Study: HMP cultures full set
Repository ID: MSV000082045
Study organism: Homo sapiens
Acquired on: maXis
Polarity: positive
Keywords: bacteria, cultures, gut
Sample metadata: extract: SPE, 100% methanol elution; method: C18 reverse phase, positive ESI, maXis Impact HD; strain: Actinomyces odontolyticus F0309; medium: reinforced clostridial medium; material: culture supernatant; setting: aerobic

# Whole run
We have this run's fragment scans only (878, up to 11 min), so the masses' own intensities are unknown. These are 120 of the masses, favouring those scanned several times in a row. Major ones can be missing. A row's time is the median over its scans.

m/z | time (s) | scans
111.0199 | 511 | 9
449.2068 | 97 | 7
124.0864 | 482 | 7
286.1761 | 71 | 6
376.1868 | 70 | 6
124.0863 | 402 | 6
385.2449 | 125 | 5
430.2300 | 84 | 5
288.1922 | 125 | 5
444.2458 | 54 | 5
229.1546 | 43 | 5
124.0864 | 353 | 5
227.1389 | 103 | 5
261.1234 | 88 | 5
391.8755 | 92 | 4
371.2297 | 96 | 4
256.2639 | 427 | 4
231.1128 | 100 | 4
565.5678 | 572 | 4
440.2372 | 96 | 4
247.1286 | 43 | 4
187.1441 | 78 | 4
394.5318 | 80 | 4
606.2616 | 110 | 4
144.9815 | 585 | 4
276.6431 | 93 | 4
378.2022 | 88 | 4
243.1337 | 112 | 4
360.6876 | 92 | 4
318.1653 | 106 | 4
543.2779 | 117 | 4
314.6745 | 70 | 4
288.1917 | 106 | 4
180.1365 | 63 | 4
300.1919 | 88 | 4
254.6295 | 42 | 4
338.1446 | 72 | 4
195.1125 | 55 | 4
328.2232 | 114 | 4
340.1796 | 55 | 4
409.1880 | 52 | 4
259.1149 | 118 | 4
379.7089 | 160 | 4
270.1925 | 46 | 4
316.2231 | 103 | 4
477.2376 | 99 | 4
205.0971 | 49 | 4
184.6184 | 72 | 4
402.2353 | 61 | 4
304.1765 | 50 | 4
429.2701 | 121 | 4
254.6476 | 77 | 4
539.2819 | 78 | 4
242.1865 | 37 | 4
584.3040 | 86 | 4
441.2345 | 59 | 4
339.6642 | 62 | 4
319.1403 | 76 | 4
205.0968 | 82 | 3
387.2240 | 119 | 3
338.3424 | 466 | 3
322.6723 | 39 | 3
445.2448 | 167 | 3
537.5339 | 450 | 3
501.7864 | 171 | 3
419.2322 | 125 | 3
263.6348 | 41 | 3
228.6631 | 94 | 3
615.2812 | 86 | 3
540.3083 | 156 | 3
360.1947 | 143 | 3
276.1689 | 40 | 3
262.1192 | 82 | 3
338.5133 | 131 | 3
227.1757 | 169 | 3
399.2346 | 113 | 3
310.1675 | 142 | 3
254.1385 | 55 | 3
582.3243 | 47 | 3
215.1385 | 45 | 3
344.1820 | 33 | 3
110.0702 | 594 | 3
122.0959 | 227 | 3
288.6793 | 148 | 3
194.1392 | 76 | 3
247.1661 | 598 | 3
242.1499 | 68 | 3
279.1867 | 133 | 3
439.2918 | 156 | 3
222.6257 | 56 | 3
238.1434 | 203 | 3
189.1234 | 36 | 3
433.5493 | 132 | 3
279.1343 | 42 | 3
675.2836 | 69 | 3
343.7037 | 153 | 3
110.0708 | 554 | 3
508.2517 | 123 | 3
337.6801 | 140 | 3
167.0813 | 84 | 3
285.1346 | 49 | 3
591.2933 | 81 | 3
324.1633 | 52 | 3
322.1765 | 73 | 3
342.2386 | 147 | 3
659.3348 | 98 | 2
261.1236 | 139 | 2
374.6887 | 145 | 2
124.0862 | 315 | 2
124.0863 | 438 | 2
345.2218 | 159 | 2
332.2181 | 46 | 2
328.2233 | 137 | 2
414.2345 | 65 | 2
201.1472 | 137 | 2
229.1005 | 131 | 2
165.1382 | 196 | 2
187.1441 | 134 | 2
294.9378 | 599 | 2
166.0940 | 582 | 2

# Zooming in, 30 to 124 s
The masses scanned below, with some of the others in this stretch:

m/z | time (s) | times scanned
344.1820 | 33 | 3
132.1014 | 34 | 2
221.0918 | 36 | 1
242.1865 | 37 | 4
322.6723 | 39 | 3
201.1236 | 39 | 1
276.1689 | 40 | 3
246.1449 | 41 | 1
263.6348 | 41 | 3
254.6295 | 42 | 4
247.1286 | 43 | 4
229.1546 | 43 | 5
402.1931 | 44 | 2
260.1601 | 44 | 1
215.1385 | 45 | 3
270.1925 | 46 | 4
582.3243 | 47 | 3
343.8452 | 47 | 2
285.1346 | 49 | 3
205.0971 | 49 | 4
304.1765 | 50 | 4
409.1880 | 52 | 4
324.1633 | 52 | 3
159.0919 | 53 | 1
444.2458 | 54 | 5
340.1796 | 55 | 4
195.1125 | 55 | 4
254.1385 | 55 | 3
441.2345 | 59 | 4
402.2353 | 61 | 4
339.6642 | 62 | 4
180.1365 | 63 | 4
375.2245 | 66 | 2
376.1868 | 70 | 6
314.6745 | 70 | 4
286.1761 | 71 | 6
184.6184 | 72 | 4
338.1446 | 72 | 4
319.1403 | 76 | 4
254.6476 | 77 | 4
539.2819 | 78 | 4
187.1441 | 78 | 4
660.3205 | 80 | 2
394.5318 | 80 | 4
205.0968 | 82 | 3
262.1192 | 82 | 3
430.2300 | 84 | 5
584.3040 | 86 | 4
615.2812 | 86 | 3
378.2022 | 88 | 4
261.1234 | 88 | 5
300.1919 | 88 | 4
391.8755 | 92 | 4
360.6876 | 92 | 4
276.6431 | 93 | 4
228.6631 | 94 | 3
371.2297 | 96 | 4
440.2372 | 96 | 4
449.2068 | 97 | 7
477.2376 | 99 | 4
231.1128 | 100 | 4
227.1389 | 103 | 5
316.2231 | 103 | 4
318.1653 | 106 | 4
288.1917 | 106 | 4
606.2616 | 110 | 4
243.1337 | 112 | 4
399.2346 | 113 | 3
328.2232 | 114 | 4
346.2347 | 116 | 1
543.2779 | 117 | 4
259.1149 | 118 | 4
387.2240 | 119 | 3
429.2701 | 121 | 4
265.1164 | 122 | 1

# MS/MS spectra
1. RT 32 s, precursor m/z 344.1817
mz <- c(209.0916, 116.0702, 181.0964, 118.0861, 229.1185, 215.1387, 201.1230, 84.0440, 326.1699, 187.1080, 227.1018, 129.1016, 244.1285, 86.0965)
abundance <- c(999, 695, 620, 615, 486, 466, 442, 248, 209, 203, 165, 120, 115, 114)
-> Tentatively Glu-Val-Pro, CC(C)C(NC(=O)C(N)CCC(=O)O)C(=O)N1CCCC1C(=O)O or a related isomer (C15H25N3O6, [M+H]+). Estimated probability 0.70.
Annotated peaks: m/z 84.0440 C4H6NO+; m/z 86.0965 C5H12N+; m/z 116.0702 C5H10NO2+; m/z 118.0861 C5H12NO2+; m/z 181.0964 C9H13N2O2+ loss of C6H13NO4; m/z 187.1080 C8H15N2O3+ loss of C7H11NO3; m/z 201.1230 C9H17N2O3+ loss of C6H9NO3; m/z 209.0916 C10H13N2O3+ loss of C5H13NO3; m/z 215.1387 C10H19N2O3+ loss of C5H7NO3; m/z 227.1018 C10H15N2O4+ loss of C5H11NO2; m/z 229.1185 C10H17N2O4+ loss of C5H9NO2; m/z 244.1285 C10H18N3O4+ loss of C5H8O2; m/z 326.1699 C15H24N3O5+ loss of H2O

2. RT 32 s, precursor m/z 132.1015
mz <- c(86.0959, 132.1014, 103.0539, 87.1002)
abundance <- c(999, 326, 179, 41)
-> Likely formula C6H13NO2 ([M+H]+, ion C6H14NO2+). Estimated probability 0.99.
Candidates for C6H13NO2 [M+H]+, with the chance of each: Leucine, CC(C)CC(N)C(=O)O (0.29); other (0.71)
Annotated peaks: m/z 86.0959 C5H12N+ loss of CH2O2; m/z 132.1014 precursor

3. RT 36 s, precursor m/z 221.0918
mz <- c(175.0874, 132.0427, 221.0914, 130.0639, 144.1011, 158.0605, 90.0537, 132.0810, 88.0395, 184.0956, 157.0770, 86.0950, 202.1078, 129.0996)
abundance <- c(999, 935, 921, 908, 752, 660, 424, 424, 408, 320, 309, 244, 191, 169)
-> Likely formula C11H12N2O3 ([M+H]+, ion C11H13N2O3+). Estimated probability 0.89.
Candidates for C11H12N2O3 [M+H]+, with the chance of each: Oxindolylalanine, NC(CC1C(=O)Nc2ccccc21)C(=O)O (0.43); other (0.57)
Annotated peaks: m/z 88.0395 C3H6NO2+ loss of C8H7NO; m/z 90.0537 C3H8NO2+ loss of C8H5NO; m/z 130.0639 C9H8N+ loss of C2H5NO3; m/z 132.0427 C8H6NO+ loss of C3H7NO2; m/z 132.0810 C9H10N+ loss of C2H3NO3; m/z 158.0605 C10H8NO+ loss of CH5NO2; m/z 221.0914 precursor

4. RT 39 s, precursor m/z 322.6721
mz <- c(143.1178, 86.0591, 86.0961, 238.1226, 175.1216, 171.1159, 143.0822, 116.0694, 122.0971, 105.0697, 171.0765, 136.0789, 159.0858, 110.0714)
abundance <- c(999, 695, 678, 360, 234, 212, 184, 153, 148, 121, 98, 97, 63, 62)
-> Low-mass fragments fit 122.0971 C8H12N+, 116.0694 C5H10NO2+, 105.0697 C8H9+, 86.0961 C5H12N+, 86.0591 C4H8NO+. Formula: undetermined. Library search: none.

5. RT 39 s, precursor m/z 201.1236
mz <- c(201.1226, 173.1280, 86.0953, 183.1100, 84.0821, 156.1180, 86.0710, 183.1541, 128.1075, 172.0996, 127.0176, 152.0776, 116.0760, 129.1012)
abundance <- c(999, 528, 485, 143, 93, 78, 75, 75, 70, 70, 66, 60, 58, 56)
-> Likely formula C9H16N2O3 ([M+H]+, ion C9H17N2O3+). Estimated probability 0.79.
Candidates for C9H16N2O3 [M+H]+, with the chance of each: CC(C)CC1N=C(O)C(CO)N=C1O (0.10); Cyclo-(Ile-Ser), CCC(C)C1NC(=O)C(CO)NC1=O (0.09); CC(CO)CC1NC(=O)C(C)NC1=O (in silico) (0.03); other (0.78)
Annotated peaks: m/z 86.0953 C5H12N+ loss of C4H5NO3; m/z 128.1075 C7H14NO+ loss of C2H3NO2; m/z 173.1280 C8H17N2O2+ loss of CO; m/z 201.1226 precursor

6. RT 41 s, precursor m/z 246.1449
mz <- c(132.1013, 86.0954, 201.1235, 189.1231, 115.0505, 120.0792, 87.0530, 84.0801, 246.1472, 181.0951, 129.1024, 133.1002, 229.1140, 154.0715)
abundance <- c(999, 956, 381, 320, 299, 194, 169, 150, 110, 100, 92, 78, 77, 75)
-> Likely formula C10H19N3O4 ([M+H]+, ion C10H20N3O4+). Estimated probability 0.94.
Candidates for C10H19N3O4 [M+H]+, with the chance of each: Gly-Gly-Leu, CC(C)CC(NC(=O)CNC(=O)CN)C(=O)O (0.39); Gly-Gly-Ile, CCC(C)C(NC(=O)CNC(=O)CN)C(=O)O (0.06); other (0.55)
Annotated peaks: m/z 84.0801 C5H10N+ loss of C5H10N2O4; m/z 86.0954 C5H12N+ loss of C5H8N2O4; m/z 115.0505 C4H7N2O2+ loss of C6H13NO2; m/z 132.1013 C6H14NO2+ loss of C4H6N2O2; m/z 181.0951 C9H13N2O2+; m/z 189.1231 C8H17N2O3+ loss of C2H3NO; m/z 201.1235 C9H17N2O3+ loss of CH3NO

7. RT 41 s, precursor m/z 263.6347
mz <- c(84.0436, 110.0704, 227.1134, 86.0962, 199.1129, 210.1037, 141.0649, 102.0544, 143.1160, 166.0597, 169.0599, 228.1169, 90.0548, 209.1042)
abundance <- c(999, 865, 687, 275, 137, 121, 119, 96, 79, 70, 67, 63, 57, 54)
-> Formula: undetermined. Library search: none.

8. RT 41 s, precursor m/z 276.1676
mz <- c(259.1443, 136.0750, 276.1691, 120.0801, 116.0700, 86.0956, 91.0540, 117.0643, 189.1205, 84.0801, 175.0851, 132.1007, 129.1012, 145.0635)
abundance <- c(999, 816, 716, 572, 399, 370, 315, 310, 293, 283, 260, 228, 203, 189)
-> Ion formula probably C15H22N3O2+. Estimated probability 0.59.
Annotated peaks: m/z 84.0801 C5H10N+ loss of C10H12N2O2; m/z 86.0956 C5H12N+ loss of C10H10N2O2; m/z 91.0540 C7H7+ loss of C8H15N3O2; m/z 116.0700 C5H10NO2+ loss of C10H12N2; m/z 117.0643 C4H9N2O2+ loss of C11H13N; m/z 132.1007 C6H14NO2+ loss of C9H8N2; m/z 136.0750 C8H10NO+ loss of C7H12N2O; m/z 145.0635 C10H9O+ loss of C5H13N3O; m/z 175.0851 C10H11N2O+ loss of C5H11NO; m/z 259.1443 C15H19N2O2+ loss of NH3; m/z 276.1691 precursor

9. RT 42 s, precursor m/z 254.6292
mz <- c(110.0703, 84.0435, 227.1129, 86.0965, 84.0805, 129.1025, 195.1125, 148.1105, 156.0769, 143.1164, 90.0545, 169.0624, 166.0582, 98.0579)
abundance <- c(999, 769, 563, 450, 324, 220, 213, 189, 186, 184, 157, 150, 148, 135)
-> Formula: undetermined. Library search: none.

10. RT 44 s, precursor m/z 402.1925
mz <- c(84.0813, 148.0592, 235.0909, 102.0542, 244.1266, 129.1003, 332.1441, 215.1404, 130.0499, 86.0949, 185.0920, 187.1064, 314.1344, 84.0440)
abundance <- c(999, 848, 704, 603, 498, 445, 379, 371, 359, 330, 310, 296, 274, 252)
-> Low-mass fragments fit 130.0499 C5H8NO3+, 102.0542 C4H8NO2+, 86.0949 C5H12N+, 84.0813 C5H10N+, 84.0440 C4H6NO+. Formula: undetermined. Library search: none.

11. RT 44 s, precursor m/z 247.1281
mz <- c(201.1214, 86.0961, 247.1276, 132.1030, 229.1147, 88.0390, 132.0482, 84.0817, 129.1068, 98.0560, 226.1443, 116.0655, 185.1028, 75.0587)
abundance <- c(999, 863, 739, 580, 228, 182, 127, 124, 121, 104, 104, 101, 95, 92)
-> Likely formula C10H18N2O5 ([M+H]+, ion C10H19N2O5+). Estimated probability 0.84.
Candidates for C10H18N2O5 [M+H]+, with the chance of each: beta-Aspartylleucine, CC(C)CC(NC(=O)CC(N)C(=O)O)C(=O)O (0.08); beta-Asp-Ile, CCC(C)C(NC(=O)CC(N)C(=O)O)C(=O)O (0.07); aspartylleucine, CC(C)CC(NC(=O)C(N)CC(=O)O)C(=O)O (0.03); other (0.82)
Annotated peaks: m/z 86.0961 C5H12N+ loss of C5H7NO5; m/z 88.0390 C3H6NO2+ loss of C7H13NO3; m/z 201.1214 C9H17N2O3+ loss of CH2O2; m/z 247.1276 precursor

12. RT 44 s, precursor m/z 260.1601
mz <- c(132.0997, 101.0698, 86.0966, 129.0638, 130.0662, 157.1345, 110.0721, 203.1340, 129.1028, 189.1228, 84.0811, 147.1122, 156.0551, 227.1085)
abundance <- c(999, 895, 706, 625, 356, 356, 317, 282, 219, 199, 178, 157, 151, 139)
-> Composition C11H22N3O4+; not identified further. This scan alone may not settle the call.

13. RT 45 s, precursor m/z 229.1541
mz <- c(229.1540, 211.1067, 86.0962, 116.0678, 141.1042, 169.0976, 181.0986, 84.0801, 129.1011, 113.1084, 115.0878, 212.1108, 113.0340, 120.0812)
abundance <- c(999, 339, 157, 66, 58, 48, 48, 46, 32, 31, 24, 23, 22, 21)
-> Likely formula C11H20N2O3 ([M+H]+, ion C11H21N2O3+).

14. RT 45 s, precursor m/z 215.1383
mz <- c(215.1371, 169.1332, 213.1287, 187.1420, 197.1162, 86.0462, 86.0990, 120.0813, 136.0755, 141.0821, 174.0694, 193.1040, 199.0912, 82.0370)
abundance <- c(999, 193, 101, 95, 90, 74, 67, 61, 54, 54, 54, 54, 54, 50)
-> Ion formula probably C10H19N2O3+.

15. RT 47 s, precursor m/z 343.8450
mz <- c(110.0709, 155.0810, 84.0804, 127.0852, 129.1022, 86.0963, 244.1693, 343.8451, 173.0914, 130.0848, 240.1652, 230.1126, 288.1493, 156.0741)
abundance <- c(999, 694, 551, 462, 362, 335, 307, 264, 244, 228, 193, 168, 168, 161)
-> Low-mass fragments fit 86.0963 C5H12N+, 84.0804 C5H10N+. Formula: undetermined. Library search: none.

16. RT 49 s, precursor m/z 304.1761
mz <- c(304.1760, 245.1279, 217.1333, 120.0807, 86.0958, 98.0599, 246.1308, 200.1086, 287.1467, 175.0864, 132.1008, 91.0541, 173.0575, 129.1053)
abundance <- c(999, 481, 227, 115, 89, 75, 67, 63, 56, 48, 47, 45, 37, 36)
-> [M+H]+ of C15H21N5O2; probably N=C(N)NCCCC1NC(=O)C(Cc2ccccc2)NC1=O or a near isomer. Estimated probability 0.76. Likely class: Carboxylic acids and derivatives.
Annotated peaks: m/z 86.0958 C5H12N+; m/z 91.0541 C7H7+; m/z 98.0599 C5H8NO+; m/z 132.1008 C6H14NO2+ loss of C9H8N4; m/z 175.0864 C10H11N2O+ loss of C5H11N3O; m/z 217.1333 C13H17N2O+ loss of C2H5N3O; m/z 245.1279 C14H17N2O2+ loss of CH5N3; m/z 304.1760 precursor

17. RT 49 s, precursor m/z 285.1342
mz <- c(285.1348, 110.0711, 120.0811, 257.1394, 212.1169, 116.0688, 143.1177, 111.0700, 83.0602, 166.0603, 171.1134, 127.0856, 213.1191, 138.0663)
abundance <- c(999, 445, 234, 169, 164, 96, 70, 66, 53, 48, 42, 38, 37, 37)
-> Tentatively CYCLO(-HIS-PHE), O=C1NC(Cc2cnc[nH]2)C(=O)NC1Cc1ccccc1 or a related isomer (C15H16N4O2, [M+H]+). Estimated probability 0.61. Likely class: Carboxylic acids and derivatives.
Annotated peaks: m/z 83.0602 C4H7N2+; m/z 110.0711 C5H8N3+ loss of C10H9NO2; m/z 127.0856 C6H11N2O+ loss of C9H6N2O; m/z 138.0663 C6H8N3O+ loss of C9H9NO; m/z 166.0603 C7H8N3O2+ loss of C8H9N; m/z 212.1169 C13H14N3+ loss of C2H3NO2; m/z 257.1394 C14H17N4O+ loss of CO; m/z 285.1348 precursor

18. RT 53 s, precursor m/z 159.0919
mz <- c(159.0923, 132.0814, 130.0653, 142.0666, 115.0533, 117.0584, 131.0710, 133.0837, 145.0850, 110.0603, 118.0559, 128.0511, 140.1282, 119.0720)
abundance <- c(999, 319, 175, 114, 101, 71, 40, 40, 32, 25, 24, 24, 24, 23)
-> Likely formula C10H10N2 ([M+H]+, ion C10H11N2+). This scan alone may not settle the call. Estimated probability 0.76.
Candidates for C10H10N2 [M+H]+, with the chance of each: 1,2,3,4-tetrahydropyrrolo[2,3-b]indole, c1ccc2c3c([nH]c2c1)NCC3 (0.31); 2-(1H-indol-3-yl)ethanimine, N=CCc1c[nH]c2ccccc12 (0.05); other (0.64)
Annotated peaks: m/z 115.0533 C9H7+ loss of CH4N2; m/z 130.0653 C9H8N+ loss of CH3N; m/z 132.0814 C9H10N+ loss of HCN; m/z 159.0923 precursor

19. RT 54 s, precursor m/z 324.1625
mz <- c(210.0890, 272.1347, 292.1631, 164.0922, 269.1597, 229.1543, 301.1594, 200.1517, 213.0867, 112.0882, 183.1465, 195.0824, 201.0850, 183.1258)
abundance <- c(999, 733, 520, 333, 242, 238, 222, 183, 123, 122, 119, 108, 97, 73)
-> Formula: undetermined. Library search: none.

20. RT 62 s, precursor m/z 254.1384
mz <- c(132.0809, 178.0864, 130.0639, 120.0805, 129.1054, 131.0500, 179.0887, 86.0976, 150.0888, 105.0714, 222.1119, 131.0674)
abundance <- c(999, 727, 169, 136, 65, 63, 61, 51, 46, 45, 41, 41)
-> Likely formula C13H19NO4 ([M+H]+, ion C13H20NO4+). Estimated probability 0.84. Likely class: Carboxylic acids and derivatives.
Annotated peaks: m/z 130.0639 C9H8N+; m/z 132.0809 C9H10N+ loss of C4H10O4; m/z 178.0864 C10H12NO2+ loss of C3H8O2; m/z 222.1119 C12H16NO3+ loss of CH4O

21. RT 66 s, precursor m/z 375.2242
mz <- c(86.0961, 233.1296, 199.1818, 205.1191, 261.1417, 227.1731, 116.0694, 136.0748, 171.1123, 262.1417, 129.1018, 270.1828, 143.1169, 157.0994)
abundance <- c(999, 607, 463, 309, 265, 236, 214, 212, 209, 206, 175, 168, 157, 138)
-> Likely formula C16H30N4O6 ([M+H]+, ion C16H31N4O6+). Estimated probability 0.94.
Annotated peaks: m/z 86.0961 C5H12N+; m/z 116.0694 C5H10NO2+; m/z 136.0748 C8H10NO+; m/z 143.1169 C7H15N2O+; m/z 157.0994 C12H13+; m/z 171.1123 C8H15N2O2+; m/z 205.1191 C11H15N3O+•; m/z 227.1731 C12H23N2O2+ loss of C4H8N2O4; m/z 261.1417 C11H21N2O5+ loss of C5H10N2O; m/z 262.1417 C15H20NO3+

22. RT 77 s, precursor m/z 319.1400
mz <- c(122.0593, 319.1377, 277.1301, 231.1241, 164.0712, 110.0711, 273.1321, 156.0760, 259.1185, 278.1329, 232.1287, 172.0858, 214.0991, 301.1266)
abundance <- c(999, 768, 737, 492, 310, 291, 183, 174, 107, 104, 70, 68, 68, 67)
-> Likely formula C15H18N4O4 ([M+H]+, ion C15H19N4O4+). Estimated probability 0.91.
Candidates for C15H18N4O4 [M+H]+, with the chance of each: CC(=O)c1cccn1CCC(=O)NC(Cc1cnc[nH]1)C(=O)O (in silico) (0.17); other (0.83)
Annotated peaks: m/z 110.0711 C5H8N3+; m/z 122.0593 C7H8NO+ loss of C8H11N3O3; m/z 156.0760 C6H10N3O2+ loss of C9H9NO2; m/z 164.0712 C9H10NO2+ loss of C6H9N3O2; m/z 172.0858 C10H10N3+ loss of C5H9NO4; m/z 231.1241 C12H15N4O+ loss of C3H4O3; m/z 259.1185 C13H15N4O2+ loss of C2H4O2; m/z 273.1321 C14H17N4O2+ loss of CH2O2; m/z 301.1266 C15H17N4O3+ loss of H2O; m/z 319.1377 precursor

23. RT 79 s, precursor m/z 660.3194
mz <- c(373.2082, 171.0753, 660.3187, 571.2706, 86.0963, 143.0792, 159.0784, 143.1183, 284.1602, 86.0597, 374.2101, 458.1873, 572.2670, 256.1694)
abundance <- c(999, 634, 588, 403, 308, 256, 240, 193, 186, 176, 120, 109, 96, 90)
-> Likely formula C27H45N7O12 ([M+H]+, ion C27H46N7O12+). Estimated probability 0.94.
Annotated peaks: m/z 86.0597 C4H8NO+; m/z 86.0963 C5H12N+; m/z 143.1183 C7H15N2O+; m/z 159.0784 C9H9N3+•; m/z 171.0753 C7H11N2O3+; m/z 256.1694 C17H22NO+; m/z 458.1873 C18H28N5O9+; m/z 571.2706 C24H39N6O10+ loss of C3H7NO2; m/z 572.2670 C23H38N7O10+ loss of C4H8O2; m/z 660.3187 precursor

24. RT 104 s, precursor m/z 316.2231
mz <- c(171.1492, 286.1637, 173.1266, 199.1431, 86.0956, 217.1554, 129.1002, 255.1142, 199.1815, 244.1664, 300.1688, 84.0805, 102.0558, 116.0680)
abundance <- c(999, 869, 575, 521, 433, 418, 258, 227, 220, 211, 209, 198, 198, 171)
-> Likely formula C15H29N3O4 ([M+H]+, ion C15H30N3O4+). Estimated probability 0.95.
Annotated peaks: m/z 84.0805 C5H10N+; m/z 86.0956 C5H12N+; m/z 102.0558 C4H8NO2+; m/z 171.1492 C9H19N2O+ loss of C6H11NO3; m/z 173.1266 C8H17N2O2+ loss of C7H13NO2; m/z 199.1431 C10H19N2O2+ loss of C5H11NO2; m/z 217.1554 C10H21N2O3+ loss of C5H9NO

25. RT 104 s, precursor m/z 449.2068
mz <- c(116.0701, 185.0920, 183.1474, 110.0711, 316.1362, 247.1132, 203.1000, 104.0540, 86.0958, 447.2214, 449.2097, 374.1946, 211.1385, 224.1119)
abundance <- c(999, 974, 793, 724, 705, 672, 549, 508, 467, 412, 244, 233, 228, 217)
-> Likely formula C18H32N4O7S ([M+H]+, ion C18H33N4O7S+). Estimated probability 0.93.
Candidates for C18H32N4O7S [M+H]+, with the chance of each: CSCCC(NC(=O)C(NC(=O)C(N)C(C)O)C(C)O)C(=O)N1CCCC1C(=O)O (0.47); other (0.53)
Annotated peaks: m/z 86.0958 C5H12N+; m/z 110.0711 C5H8N3+; m/z 116.0701 C5H10NO2+; m/z 183.1474 C10H19N2O+; m/z 185.0920 C8H13N2O3+; m/z 211.1385 C6H19N4O4+; m/z 224.1119 C8H18NO6+; m/z 247.1132 C15H19OS+; m/z 449.2097 precursor

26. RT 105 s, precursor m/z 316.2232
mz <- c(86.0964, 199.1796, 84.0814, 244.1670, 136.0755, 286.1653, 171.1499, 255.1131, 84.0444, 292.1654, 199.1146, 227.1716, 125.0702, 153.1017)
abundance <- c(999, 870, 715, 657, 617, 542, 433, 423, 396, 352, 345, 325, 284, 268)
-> Likely formula C15H29N3O4 ([M+H]+, ion C15H30N3O4+). Estimated probability 0.91.
Annotated peaks: m/z 84.0444 C4H6NO+; m/z 84.0814 C5H10N+; m/z 86.0964 C5H12N+; m/z 125.0702 C6H9N2O+ loss of C9H21NO3; m/z 136.0755 C8H10NO+; m/z 153.1017 C8H13N2O+ loss of C7H17NO3; m/z 199.1796 C11H23N2O+ loss of C4H7NO3

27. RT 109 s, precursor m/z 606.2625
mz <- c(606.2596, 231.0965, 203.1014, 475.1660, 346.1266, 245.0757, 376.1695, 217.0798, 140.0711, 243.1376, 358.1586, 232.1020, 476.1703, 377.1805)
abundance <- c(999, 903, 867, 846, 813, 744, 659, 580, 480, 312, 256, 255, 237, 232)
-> Likely formula C24H39N5O13 ([M+H]+, ion C24H40N5O13+). Estimated probability 0.94.
Candidates for C24H39N5O13 [M+H]+, with the chance of each: CCC(C)C(NC(=O)C(CCC(=O)O)NC(=O)C(CC(=O)O)NC(=O)C(CCC(=O)O)NC(=O)C(N)C(C)O)C(=O)O (in silico) (0.06); CC(C)CC(NC(=O)C(CCC(=O)O)NC(=O)C(CC(=O)O)NC(=O)C(CCC(=O)O)NC(=O)C(N)C(C)O)C(=O)O (in silico) (0.04); other (0.90)
Annotated peaks: m/z 140.0711 C7H10NO2+; m/z 203.1014 C8H15N2O4+; m/z 231.0965 C9H15N2O5+; m/z 243.1376 C16H19O2+; m/z 245.0757 C9H13N2O6+; m/z 346.1266 C15H22O9+•; m/z 358.1586 C15H24N3O7+; m/z 376.1695 C15H26N3O8+; m/z 606.2596 precursor

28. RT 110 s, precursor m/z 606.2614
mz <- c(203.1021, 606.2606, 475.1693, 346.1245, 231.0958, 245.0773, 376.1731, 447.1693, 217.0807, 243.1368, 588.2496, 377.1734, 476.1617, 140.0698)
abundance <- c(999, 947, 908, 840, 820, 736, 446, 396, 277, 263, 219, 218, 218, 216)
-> Likely formula C24H39N5O13 ([M+H]+, ion C24H40N5O13+). Estimated probability 0.95.
Candidates for C24H39N5O13 [M+H]+, with the chance of each: CCC(C)C(NC(=O)C(CCC(=O)O)NC(=O)C(CC(=O)O)NC(=O)C(CCC(=O)O)NC(=O)C(N)C(C)O)C(=O)O (in silico) (0.06); CC(C)CC(NC(=O)C(CCC(=O)O)NC(=O)C(CC(=O)O)NC(=O)C(CCC(=O)O)NC(=O)C(N)C(C)O)C(=O)O (in silico) (0.04); other (0.90)
Annotated peaks: m/z 140.0698 C7H10NO2+; m/z 203.1021 C8H15N2O4+; m/z 217.0807 C8H13N2O5+; m/z 231.0958 C9H15N2O5+; m/z 243.1368 C16H19O2+; m/z 245.0773 C9H13N2O6+; m/z 346.1245 C13H20N3O8+; m/z 376.1731 C20H26NO6+; m/z 377.1734 C12H29N2O11+; m/z 447.1693 C17H27N4O10+ loss of C7H13NO3; m/z 475.1693 C23H27N2O9+; m/z 588.2496 C24H38N5O12+ loss of H2O; m/z 606.2606 precursor

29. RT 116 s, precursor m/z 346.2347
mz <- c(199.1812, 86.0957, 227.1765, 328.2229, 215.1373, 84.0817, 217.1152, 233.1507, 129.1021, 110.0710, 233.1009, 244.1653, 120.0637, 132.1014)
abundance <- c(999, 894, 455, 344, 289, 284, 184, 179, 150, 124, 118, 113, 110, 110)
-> Ion formula probably C16H32N3O5+. This scan alone may not settle the call. Estimated probability 0.71.
Candidates for C16H31N3O5 [M+H]+, with the chance of each: Ile-Ile-Thr, CCC(C)C(N)C(=O)NC(C(=O)NC(C(=O)O)C(C)O)C(C)CC (0.05); CCC(C)C(N)C(=O)NC(C(=O)NC(CCO)C(=O)O)C(C)CC (in silico) (0.03); Leu-Ile-Thr, CCC(C)C(NC(=O)C(N)CC(C)C)C(=O)NC(C(=O)O)C(C)O (0.03); Ile-Leu-Thr, CCC(C)C(N)C(=O)NC(CC(C)C)C(=O)NC(C(=O)O)C(C)O (0.03); other (0.86)
Annotated peaks: m/z 86.0957 C5H12N+; m/z 110.0710 C5H8N3+; m/z 132.1014 C6H14NO2+; m/z 215.1373 C10H19N2O3+ loss of C6H13NO2; m/z 233.1507 C13H19N3O+•; m/z 244.1653 C11H22N3O3+ loss of C5H10O2; m/z 328.2229 C16H30N3O4+ loss of H2O

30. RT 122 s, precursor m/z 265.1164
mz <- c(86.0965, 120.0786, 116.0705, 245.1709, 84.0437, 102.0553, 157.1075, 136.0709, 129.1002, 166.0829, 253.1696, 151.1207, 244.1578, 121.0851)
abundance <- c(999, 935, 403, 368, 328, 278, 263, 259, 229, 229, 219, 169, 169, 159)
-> Likely formula C11H18N2O4 ([M+Na]+, ion C11H18N2NaO4+). Another ion of the same compound would help confirm this. Estimated probability 0.84.
Annotated peaks: m/z 84.0437 C4H6NO+ loss of C7H12NNaO3; m/z 86.0965 C5H12N+ loss of C6H6NNaO4; m/z 102.0553 C4H8NO2+ loss of C7H10NNaO2; m/z 116.0705 C5H10NO2+ loss of C6H8NNaO2; m/z 121.0851 C5H13O3+ loss of C6H5N2NaO; m/z 151.1207 C7H16N2Na+ loss of C4H2O4; m/z 166.0829 C7H13NNaO2+ loss of C4H5NO2

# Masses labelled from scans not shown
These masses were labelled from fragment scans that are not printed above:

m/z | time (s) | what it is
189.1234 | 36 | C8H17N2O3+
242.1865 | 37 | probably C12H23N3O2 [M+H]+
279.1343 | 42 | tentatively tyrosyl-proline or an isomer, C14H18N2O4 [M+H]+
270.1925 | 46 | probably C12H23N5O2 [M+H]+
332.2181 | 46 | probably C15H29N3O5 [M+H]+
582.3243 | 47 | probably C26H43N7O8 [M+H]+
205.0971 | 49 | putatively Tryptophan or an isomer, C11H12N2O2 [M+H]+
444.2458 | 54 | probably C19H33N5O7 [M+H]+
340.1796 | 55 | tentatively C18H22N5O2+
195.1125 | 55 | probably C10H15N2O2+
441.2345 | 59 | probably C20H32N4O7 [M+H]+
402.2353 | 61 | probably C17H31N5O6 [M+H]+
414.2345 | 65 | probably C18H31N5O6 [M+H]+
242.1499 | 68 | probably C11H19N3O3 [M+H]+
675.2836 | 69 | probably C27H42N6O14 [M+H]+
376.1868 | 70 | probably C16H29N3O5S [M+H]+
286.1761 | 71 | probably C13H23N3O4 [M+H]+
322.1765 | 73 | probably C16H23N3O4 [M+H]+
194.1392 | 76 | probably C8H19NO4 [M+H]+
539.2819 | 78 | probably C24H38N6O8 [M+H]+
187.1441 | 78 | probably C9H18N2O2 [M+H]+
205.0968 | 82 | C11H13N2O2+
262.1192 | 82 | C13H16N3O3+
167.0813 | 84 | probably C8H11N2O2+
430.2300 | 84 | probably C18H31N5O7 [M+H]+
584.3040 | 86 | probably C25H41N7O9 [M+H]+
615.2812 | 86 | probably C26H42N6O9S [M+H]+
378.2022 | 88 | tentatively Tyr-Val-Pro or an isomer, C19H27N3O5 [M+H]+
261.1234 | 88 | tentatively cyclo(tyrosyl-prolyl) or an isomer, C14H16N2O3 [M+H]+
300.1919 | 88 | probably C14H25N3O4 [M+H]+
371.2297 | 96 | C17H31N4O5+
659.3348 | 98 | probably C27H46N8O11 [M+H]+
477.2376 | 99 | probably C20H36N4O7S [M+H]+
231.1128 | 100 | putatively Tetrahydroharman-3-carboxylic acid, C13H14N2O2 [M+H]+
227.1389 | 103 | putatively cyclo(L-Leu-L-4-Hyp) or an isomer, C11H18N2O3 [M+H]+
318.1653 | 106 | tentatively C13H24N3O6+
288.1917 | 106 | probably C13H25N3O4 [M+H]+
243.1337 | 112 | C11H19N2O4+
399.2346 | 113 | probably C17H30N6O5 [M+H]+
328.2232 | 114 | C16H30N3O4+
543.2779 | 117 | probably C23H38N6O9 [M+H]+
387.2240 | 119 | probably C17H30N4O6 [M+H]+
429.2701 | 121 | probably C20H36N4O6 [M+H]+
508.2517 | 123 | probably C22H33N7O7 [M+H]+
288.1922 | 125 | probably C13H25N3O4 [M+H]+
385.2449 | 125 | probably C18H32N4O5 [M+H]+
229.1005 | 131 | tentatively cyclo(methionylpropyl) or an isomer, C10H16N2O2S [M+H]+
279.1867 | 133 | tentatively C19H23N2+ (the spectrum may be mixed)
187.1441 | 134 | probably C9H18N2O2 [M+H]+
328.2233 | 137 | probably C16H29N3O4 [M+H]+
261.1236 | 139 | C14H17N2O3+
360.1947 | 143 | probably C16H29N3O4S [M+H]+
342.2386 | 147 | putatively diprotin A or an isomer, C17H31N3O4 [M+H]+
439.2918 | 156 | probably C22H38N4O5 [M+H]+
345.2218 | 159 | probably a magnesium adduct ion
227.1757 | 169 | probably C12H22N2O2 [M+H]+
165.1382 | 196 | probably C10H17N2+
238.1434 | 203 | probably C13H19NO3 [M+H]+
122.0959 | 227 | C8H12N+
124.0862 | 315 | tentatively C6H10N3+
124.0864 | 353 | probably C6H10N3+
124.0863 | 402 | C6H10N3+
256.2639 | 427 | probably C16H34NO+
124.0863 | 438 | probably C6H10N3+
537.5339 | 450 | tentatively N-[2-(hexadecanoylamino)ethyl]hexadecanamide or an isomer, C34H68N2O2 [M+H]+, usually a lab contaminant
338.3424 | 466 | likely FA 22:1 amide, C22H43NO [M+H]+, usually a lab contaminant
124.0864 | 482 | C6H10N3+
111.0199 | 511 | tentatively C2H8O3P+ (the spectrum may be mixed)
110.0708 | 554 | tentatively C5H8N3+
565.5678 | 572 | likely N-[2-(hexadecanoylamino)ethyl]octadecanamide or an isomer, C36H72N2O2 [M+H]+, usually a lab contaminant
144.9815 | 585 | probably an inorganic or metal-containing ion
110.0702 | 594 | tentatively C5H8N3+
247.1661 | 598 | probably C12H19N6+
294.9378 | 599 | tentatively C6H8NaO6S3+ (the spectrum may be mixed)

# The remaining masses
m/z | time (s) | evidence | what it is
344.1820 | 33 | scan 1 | tentatively Glu-Val-Pro or an isomer, C15H25N3O6 [M+H]+
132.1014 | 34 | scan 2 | probably C6H13NO2 [M+H]+
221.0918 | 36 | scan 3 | probably C11H12N2O3 [M+H]+
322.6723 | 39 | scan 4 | unlabelled
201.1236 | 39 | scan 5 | probably C9H16N2O3 [M+H]+
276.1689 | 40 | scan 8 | tentatively C15H22N3O2+
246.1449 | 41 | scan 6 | probably C10H19N3O4 [M+H]+
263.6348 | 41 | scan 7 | unlabelled
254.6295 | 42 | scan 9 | unlabelled
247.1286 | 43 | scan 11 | probably C10H18N2O5 [M+H]+
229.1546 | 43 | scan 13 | probably C11H20N2O3 [M+H]+
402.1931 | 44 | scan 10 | unlabelled
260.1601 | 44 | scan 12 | probably C11H22N3O4+
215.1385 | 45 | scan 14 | tentatively C10H19N2O3+
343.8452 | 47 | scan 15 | unlabelled
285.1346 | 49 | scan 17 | tentatively CYCLO(-HIS-PHE) or an isomer, C15H16N4O2 [M+H]+
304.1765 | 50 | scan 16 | likely N=C(N)NCCCC1NC(=O)C(Cc2ccccc2)NC1=O or an isomer, C15H21N5O2 [M+H]+
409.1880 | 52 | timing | probably [2M+H]+ of the molecule that gives 205.0971 (putatively Tryptophan or an isomer)
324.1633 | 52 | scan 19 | unlabelled
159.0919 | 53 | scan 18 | probably C10H10N2 [M+H]+
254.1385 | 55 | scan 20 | probably C13H19NO4 [M+H]+
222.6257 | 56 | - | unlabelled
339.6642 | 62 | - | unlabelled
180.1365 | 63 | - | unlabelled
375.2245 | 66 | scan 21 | probably C16H30N4O6 [M+H]+
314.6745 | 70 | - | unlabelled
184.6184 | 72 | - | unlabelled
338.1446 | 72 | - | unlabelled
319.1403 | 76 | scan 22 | probably C15H18N4O4 [M+H]+
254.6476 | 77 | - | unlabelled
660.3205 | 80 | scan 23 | probably C27H45N7O12 [M+H]+
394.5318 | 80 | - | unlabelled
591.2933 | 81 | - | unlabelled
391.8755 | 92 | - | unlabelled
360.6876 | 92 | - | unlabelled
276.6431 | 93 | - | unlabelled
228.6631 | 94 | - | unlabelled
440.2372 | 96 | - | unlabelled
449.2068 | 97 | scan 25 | probably C18H32N4O7S [M+H]+
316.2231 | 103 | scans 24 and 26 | probably C15H29N3O4 [M+H]+
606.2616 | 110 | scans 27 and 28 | probably C24H39N5O13 [M+H]+
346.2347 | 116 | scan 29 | tentatively C16H32N3O5+
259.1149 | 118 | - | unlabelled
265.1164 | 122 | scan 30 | probably C11H18N2O4 [M+Na]+
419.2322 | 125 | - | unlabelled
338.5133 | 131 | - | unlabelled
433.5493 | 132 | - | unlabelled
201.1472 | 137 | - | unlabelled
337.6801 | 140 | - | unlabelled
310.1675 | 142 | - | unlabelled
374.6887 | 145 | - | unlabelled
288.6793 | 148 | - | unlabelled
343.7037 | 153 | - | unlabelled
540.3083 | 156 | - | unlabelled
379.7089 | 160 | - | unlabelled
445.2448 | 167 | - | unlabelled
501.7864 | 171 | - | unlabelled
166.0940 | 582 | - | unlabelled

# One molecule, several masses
- At 49 s, 2 masses probably come from one molecule, putatively Tryptophan or an isomer (C11H12N2O2): 205.0971 [M+H]+ and 409.1880 [2M+H]+.